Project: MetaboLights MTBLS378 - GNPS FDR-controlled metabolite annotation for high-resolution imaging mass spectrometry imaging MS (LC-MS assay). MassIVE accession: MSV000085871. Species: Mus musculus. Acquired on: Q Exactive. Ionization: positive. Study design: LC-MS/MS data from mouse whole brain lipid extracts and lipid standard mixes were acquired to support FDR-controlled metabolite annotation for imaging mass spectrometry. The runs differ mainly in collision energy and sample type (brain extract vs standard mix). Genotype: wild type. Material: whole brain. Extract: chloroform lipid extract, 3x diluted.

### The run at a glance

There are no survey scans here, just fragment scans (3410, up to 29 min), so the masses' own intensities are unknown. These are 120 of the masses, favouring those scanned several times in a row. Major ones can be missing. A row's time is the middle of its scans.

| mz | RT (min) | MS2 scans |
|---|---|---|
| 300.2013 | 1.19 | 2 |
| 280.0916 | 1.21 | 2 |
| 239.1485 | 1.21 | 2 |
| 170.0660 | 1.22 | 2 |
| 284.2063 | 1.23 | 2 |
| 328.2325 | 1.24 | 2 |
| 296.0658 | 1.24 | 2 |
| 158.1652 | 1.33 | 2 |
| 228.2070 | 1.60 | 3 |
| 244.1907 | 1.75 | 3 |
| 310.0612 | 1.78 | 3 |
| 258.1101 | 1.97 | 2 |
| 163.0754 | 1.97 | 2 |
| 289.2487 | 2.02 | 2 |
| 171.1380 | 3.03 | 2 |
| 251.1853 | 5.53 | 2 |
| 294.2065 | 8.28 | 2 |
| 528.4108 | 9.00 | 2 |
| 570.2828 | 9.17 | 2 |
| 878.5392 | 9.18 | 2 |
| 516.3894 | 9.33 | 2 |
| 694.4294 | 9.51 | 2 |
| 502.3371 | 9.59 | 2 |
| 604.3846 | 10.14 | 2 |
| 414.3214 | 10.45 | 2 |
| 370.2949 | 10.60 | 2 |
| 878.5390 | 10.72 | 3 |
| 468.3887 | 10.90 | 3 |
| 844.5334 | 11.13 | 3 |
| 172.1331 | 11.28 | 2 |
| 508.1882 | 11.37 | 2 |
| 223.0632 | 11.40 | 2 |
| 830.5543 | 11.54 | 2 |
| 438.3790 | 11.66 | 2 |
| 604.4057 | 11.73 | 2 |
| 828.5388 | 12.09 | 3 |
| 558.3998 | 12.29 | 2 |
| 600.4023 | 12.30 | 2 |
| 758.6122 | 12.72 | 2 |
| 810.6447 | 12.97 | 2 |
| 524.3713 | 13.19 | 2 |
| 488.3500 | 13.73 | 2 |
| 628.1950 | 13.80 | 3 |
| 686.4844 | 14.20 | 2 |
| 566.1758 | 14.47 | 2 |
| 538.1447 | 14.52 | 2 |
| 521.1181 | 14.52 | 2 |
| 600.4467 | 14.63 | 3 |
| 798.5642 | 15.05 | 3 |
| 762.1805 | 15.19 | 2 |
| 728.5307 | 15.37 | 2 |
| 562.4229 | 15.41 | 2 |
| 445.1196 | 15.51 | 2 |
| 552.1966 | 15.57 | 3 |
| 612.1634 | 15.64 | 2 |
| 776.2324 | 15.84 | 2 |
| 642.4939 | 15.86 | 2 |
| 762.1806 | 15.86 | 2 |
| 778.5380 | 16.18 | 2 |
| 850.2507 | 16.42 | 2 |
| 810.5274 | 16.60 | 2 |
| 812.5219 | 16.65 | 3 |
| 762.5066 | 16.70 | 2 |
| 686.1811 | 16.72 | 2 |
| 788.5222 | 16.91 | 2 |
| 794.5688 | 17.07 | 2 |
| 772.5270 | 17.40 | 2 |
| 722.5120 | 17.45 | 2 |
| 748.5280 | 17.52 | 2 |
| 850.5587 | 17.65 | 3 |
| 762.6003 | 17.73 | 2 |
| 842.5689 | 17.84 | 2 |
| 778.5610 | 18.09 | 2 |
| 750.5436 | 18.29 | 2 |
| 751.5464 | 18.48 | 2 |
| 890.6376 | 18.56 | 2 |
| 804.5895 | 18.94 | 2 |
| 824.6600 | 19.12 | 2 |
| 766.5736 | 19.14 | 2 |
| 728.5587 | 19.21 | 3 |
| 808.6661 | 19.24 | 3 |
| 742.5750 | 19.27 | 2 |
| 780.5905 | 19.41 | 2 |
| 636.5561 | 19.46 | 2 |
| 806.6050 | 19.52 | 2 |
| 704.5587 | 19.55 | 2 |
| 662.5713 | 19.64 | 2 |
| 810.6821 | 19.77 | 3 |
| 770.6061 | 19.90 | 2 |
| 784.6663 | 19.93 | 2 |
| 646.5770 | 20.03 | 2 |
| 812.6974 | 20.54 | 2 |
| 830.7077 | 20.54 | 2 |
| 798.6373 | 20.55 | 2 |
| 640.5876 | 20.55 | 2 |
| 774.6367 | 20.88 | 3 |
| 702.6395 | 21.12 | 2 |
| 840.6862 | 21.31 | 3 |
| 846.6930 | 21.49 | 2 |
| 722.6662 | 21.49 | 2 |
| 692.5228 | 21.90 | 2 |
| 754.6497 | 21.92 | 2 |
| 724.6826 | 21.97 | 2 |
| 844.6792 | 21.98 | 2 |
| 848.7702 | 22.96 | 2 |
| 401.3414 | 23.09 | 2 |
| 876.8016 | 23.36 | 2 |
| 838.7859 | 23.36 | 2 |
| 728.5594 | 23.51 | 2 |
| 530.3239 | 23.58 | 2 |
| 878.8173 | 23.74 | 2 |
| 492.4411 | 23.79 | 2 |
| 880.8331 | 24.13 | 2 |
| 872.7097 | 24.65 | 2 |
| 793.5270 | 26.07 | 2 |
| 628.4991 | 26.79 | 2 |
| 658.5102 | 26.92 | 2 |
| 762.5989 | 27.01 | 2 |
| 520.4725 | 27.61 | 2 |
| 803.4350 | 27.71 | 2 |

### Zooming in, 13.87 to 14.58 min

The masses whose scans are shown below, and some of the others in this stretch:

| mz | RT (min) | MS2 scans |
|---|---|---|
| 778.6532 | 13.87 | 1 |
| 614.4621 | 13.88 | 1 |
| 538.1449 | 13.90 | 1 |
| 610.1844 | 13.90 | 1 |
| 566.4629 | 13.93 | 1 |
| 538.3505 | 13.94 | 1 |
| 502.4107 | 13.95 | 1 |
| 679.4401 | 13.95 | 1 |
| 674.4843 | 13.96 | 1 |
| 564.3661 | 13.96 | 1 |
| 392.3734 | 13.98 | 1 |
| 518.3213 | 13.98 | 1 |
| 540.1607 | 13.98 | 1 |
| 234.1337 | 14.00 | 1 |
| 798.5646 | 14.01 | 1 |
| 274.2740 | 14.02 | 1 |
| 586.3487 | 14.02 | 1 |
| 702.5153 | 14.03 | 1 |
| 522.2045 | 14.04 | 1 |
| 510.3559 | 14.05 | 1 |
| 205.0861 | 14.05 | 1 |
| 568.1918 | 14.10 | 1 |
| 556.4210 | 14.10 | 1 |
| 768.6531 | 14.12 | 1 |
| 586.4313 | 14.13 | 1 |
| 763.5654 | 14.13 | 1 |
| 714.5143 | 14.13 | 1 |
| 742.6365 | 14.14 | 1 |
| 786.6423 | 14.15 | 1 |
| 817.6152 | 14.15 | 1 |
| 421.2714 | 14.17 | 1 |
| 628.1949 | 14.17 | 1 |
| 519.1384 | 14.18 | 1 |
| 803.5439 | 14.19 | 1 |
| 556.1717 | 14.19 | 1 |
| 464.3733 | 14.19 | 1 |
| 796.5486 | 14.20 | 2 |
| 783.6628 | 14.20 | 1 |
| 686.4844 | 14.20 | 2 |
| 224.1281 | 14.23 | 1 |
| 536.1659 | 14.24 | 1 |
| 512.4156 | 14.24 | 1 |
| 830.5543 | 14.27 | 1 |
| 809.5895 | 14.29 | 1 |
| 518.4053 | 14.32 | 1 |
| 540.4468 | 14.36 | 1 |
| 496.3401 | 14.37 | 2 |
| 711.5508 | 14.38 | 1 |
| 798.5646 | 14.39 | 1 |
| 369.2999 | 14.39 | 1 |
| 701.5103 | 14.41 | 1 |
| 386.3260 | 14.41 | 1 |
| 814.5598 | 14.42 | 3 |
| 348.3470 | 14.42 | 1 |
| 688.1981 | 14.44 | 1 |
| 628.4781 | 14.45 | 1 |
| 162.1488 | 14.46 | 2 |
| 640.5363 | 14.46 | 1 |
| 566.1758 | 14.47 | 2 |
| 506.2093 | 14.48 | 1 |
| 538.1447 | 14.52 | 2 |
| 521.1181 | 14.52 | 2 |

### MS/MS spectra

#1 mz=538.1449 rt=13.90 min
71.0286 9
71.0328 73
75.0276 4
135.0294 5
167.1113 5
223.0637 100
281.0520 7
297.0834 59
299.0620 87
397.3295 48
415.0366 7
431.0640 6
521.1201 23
Likely siloxane background ion. Estimated probability 0.95.

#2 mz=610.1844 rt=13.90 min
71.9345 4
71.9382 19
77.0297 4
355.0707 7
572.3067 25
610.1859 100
Likely siloxane background ion. This scan alone may not settle the call. Estimated probability 0.93.

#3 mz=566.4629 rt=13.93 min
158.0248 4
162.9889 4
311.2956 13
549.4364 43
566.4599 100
Precursor loses NH3 to 549.4364. Best ion formula, uncertain: C30H64NO8+. This scan alone may not settle the call. Estimated probability 0.74.

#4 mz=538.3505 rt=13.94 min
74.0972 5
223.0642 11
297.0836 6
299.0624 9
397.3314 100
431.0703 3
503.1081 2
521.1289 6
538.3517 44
Precursor loses C2H8NO4P to 397.3314. Fragment formulas: 397.3314 C24H45O4+, 74.0972 C4H12N+. Best ion formula, uncertain: C26H53NO8P+. Estimated probability 0.77. Likely class: Glycerophospholipids.

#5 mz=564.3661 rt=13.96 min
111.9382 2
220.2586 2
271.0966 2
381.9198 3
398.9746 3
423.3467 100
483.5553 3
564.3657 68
Precursor loses C2H8NO4P to 423.3467. Best ion formula, uncertain: C28H55NO8P+. Estimated probability 0.85. Likely class: Glycerophospholipids.

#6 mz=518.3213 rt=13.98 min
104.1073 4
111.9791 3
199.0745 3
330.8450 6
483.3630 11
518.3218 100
Composition C24H50NNaO7P+; not identified further. This scan alone may not settle the call.

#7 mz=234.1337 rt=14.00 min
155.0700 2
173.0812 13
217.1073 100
Fragments: 217.1073 C10H17O5+, 173.0812 C8H13O4+. Lactone G (AA-DEG), O=C1CCCCC(=O)OCCOCCO1 or a close isomer (C10H16O5, [M+NH4]+). Estimated probability 0.94.
Possible structures for C10H16O5 [M+NH4]+ (probability): 46% Lactone G (AA-DEG), O=C1CCCCC(=O)OCCOCCO1; 54% other

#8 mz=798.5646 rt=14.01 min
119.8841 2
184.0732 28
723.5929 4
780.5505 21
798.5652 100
Precursor loses H2O to 780.5505. C44H81NO9P+; most likely C44H80NO9P as [M+H]+. No structure assigned. Estimated probability 0.82. Likely class: Glycerophospholipids.

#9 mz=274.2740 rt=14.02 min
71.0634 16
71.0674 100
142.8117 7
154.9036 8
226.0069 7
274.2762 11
Best ion formula, uncertain: C16H36NO2+. Much of the strong signal is not assigned to this ion.

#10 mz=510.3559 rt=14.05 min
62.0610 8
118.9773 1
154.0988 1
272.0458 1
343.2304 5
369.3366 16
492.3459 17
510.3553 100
Assigned ions: 492.3459 C25H51NO6P+, 369.3366 C23H45O3+, 62.0610 C2H8NO+. Level 3: LPE 20:0 | C25H52NO7P | [M+H]+. The spectrum gives chain length, not branching or attachment site.

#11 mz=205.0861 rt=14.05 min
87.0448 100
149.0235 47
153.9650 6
Precursor loses C4H8 to 149.0235. C12H13O3+; most likely C12H12O3 as [M+H]+. No structure assigned. Estimated probability 0.86.
Possible structures for C12H14O4 [M+H-H2O]+ (probability): 11% Monobutyl phthalate, CCCCOC(=O)c1ccccc1C(=O)O; 89% other

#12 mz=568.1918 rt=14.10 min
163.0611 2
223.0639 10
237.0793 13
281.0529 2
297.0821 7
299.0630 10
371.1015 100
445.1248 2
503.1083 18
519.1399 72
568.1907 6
Likely siloxane background ion. This scan alone may not settle the call. Estimated probability 0.93.

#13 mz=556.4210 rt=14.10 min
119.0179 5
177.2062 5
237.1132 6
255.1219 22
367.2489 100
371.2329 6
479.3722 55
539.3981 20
Precursor loses NH3 to 539.3981. C31H58NO7+; most likely C31H54O7 as [M+NH4]+. No structure assigned. This scan alone may not settle the call. Estimated probability 0.70.

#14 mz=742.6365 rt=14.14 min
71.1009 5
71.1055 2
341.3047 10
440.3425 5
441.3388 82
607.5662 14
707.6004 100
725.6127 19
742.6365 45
Assigned ions: 725.6127 C47H81O5+, 707.6004 C47H79O4+, 607.5662 C39H75O4+, 441.3388 C29H45O3+. diacylglycerol; DG 18:0_26:6; C47H80O5; [M+NH4]+.

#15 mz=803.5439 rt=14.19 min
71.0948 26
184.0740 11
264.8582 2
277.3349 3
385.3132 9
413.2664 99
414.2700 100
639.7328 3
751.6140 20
Best ion formula, uncertain: C48H76NaO8+.

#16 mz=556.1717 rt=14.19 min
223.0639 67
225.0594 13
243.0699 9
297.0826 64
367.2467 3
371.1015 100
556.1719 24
Likely siloxane background ion. Estimated probability 0.95.

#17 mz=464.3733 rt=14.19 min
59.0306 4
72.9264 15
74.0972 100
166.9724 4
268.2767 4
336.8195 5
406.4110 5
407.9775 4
Small ions: 74.0972 C4H12N+. Tentative formulas, best first: C28H50NO4+, score 0.24.

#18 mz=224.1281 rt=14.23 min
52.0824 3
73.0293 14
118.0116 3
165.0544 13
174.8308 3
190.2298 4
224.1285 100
Precursor loses C3H9N to 165.0544. Best ion formula, uncertain: C12H18NO3+. Estimated probability 0.69.

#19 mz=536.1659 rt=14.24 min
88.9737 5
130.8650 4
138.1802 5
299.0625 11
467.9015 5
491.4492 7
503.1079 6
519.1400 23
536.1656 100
Likely siloxane background ion. This scan alone may not settle the call. Estimated probability 0.93.

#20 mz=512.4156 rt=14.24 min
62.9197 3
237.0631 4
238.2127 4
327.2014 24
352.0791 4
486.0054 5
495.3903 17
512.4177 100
Precursor loses NH3 to 495.3903. C26H58NO8+; most likely C26H54O8 as [M+NH4]+. No structure assigned. Estimated probability 0.83. Likely class: Organooxygen compounds. This scan alone may not settle the call.
Possible structures for C26H54O8 [M+NH4]+ (probability): 27% Dodecylheptaglycol, CCCCCCCCCCCCOCCOCCOCCOCCOCCOCCOCCO; 4% CCCCCCCCCCC(C)OCCOCCOCCOCCOCCOCCOCCO (in silico); 69% other

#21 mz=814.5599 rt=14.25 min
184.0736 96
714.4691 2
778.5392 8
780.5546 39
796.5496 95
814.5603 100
Precursor loses H2O to 796.5496. Best ion formula, uncertain: C44H81NO10P+. Estimated probability 0.83. Likely class: Glycerophospholipids.

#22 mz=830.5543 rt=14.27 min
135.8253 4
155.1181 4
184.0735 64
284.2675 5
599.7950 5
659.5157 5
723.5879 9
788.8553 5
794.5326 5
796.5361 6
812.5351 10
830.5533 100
C44H81NO11P+; most likely C44H80NO11P as [M+H]+. No structure assigned. Estimated probability 0.74.
Possible structures (probability): 19% CCCCCC=CCC1C(O)CC(=O)C1CC1OC1CCCC(=O)OC(COC(=O)CCCCCCCCCCCCCCC)COP(=O)([O-])OCC[N+](C)(C)C as [M+H]+; 5% CCCCCCCCCCCCCCCC(=O)OCC(COP(=O)([O-])OCC[N+](C)(C)C)OC(=O)CCCC=CCC1C2CC(OO2)C1C=CC(O)CCCCC as [M+H]+; 4% p-isopge2-pc, CCCCCCCCCCCCCCCC(=O)OCC(COP(=O)([O-])OCC[N+](C)(C)C)OC(=O)CCCC=CCC1C(=O)CC(O)C1C=CC(O)CCCCC as [M+H]+; 4% CCCCCC=CCC1C(O)CC(=O)C1CC1OC1CCCC(=O)OC(COC(=O)CCCCCCCCCCCCCCC)COP(=O)(O)OCC[N+](C)(C)C as [M]+; 3% CCCCCC=CCC(O)C(O)CCCCCCCC(=O)OCC(COP(=O)(O)OCC[N+](C)(C)C)OC(=O)CCCCCCCCc1oc(CCC)c(C)c1C as [M]+; 65% other

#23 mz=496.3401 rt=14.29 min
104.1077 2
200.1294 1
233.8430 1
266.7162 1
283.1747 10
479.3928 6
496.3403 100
Composition C24H51NO7P+; not identified further. This scan alone may not settle the call.

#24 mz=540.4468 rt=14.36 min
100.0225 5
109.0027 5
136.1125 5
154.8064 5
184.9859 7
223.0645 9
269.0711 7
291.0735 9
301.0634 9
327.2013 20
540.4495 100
Composition C28H62NO8+; not identified further. This scan alone may not settle the call.

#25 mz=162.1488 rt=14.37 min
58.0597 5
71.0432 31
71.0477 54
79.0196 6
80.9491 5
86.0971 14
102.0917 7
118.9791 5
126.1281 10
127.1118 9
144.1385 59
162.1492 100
Precursor loses H2O to 144.1385, H2O + NH3 to 127.1118, 2 H2O to 126.1281. Best ion formula, uncertain: C8H20NO2+. This spectrum alone may not be enough to confirm it. Estimated probability 0.81.

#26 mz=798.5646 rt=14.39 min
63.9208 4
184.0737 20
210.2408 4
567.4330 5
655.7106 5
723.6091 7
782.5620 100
Best ion formula, uncertain: C44H81NO9P+. This scan alone may not settle the call.

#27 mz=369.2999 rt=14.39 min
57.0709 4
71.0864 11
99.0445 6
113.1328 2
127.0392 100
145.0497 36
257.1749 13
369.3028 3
C22H41O4+; most likely C22H40O4 as [M+H]+. No structure assigned. Estimated probability 0.97. Likely class: Fatty Acyls.

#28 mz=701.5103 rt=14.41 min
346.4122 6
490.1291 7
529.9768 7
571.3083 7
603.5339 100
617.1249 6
Precursor loses H3PO4 to 603.5339. C39H74O8P+; most likely C39H73O8P as [M+H]+. No structure assigned. Estimated probability 0.77. Likely class: Glycerophospholipids.

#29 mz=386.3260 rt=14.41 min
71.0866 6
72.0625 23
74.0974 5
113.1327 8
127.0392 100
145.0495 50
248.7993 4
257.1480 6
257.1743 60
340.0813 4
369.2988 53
Elutes with scan 27, and the two masses fit one molecule, C22H40O4, as [M+H]+ there and [M+NH4]+ here. The ion is then C22H44NO4+.

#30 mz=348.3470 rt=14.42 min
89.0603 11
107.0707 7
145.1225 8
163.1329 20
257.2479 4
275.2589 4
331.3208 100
C20H46NO3+; most likely C20H42O3 as [M+NH4]+. No structure assigned. Estimated probability 0.98. Likely class: Organooxygen compounds.
Possible structures for C20H42O3 [M+NH4]+ (probability): 39% 1-[2-(2-butoxyethoxy)ethoxy]dodecane, CCCCCCCCCCCCOCCOCCOCCCC; 61% other

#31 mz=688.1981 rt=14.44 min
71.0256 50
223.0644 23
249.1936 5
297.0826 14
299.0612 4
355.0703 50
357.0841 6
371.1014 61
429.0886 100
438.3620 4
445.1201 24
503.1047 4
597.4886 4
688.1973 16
Likely siloxane background ion. This scan alone may not settle the call. Estimated probability 0.93.

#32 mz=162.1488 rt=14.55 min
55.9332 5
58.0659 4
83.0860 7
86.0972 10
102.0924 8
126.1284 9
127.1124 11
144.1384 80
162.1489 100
Composition C8H20NO2+; not identified further. Estimated probability 0.99.

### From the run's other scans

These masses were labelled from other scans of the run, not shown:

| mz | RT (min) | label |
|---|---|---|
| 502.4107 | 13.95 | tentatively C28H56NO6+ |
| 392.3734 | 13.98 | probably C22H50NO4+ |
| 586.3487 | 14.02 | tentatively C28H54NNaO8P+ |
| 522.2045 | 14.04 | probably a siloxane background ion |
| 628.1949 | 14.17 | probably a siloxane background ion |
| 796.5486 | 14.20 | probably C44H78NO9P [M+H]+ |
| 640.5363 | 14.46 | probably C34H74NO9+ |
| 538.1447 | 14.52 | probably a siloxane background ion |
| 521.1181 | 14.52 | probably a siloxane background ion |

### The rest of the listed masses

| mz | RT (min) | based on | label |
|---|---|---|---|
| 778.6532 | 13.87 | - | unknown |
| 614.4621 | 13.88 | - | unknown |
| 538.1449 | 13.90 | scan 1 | probably a siloxane background ion |
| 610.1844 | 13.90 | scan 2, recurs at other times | probably a siloxane background ion (perhaps background, or a peak's tail) |
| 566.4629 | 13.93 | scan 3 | tentatively C30H64NO8+ |
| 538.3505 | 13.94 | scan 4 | tentatively C26H53NO8P+ |
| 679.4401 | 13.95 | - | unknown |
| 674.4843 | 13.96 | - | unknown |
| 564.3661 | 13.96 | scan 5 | tentatively C28H55NO8P+ |
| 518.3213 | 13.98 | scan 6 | probably C24H50NNaO7P+ |
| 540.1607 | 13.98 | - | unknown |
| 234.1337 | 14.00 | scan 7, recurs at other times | Lactone G (AA-DEG) or an isomer, C10H16O5 [M+NH4]+, usually a lab contaminant (perhaps background, or a peak's tail) |
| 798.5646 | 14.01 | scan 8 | probably C44H80NO9P [M+H]+ |
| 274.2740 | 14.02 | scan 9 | tentatively C16H36NO2+ (the spectrum may be mixed) |
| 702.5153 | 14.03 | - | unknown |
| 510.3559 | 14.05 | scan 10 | LPE 20:0, C25H52NO7P [M+H]+ |
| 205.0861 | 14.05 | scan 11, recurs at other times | probably C12H12O3 [M+H]+ (perhaps background, or a peak's tail) |
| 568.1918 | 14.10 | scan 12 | probably a siloxane background ion |
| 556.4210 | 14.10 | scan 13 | probably C31H54O7 [M+NH4]+ |
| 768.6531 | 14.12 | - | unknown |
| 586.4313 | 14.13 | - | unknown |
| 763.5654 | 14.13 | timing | probably [M+K]+ of the molecule that gives 742.6365 (DG 18:0_26:6) |
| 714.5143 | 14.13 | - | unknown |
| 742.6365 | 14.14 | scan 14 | DG 18:0_26:6, C47H80O5 [M+NH4]+ |
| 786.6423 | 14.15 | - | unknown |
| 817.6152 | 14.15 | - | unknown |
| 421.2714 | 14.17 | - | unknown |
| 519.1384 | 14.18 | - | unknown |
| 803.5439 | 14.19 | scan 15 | tentatively C48H76NaO8+ |
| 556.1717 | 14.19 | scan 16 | probably a siloxane background ion |
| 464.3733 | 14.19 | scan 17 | unknown |
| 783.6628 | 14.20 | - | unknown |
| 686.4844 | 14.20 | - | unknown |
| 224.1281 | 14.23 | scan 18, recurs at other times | tentatively C12H18NO3+ (perhaps background, or a peak's tail) |
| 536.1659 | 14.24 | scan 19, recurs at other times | probably a siloxane background ion (perhaps background, or a peak's tail) |
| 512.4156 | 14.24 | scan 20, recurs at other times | probably C26H54O8 [M+NH4]+ (perhaps background, or a peak's tail) |
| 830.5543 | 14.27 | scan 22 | probably C44H80NO11P [M+H]+ |
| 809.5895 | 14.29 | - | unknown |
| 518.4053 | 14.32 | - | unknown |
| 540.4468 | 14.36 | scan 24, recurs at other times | probably C28H62NO8+ (perhaps background, or a peak's tail) |
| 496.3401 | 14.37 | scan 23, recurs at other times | probably C24H51NO7P+ (perhaps background, or a peak's tail) |
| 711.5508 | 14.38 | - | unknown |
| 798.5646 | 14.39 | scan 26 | tentatively C44H81NO9P+ |
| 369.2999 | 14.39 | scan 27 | probably C22H40O4 [M+H]+ |
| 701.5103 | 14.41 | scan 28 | probably C39H73O8P [M+H]+ |
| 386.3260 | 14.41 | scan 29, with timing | probably [M+NH4]+ of the molecule that gives 369.2999 (C22H40O4) |
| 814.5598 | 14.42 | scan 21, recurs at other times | tentatively C44H81NO10P+ (perhaps background, or a peak's tail) |
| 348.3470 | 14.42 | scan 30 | probably C20H42O3 [M+NH4]+ |
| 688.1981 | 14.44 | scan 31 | probably a siloxane background ion |
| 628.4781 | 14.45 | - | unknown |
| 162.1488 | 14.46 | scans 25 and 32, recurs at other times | tentatively C8H20NO2+ (perhaps background, or a peak's tail) |
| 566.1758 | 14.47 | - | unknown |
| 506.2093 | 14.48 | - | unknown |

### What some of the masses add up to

- At 14.14 min, 2 masses probably come from one molecule, DG 18:0_26:6 (C47H80O5): 742.6365 [M+NH4]+ and 763.5654 [M+K]+.
- At 14.39 min, 2 masses probably come from one molecule, C22H40O4: 369.2999 [M+H]+ and 386.3260 [M+NH4]+.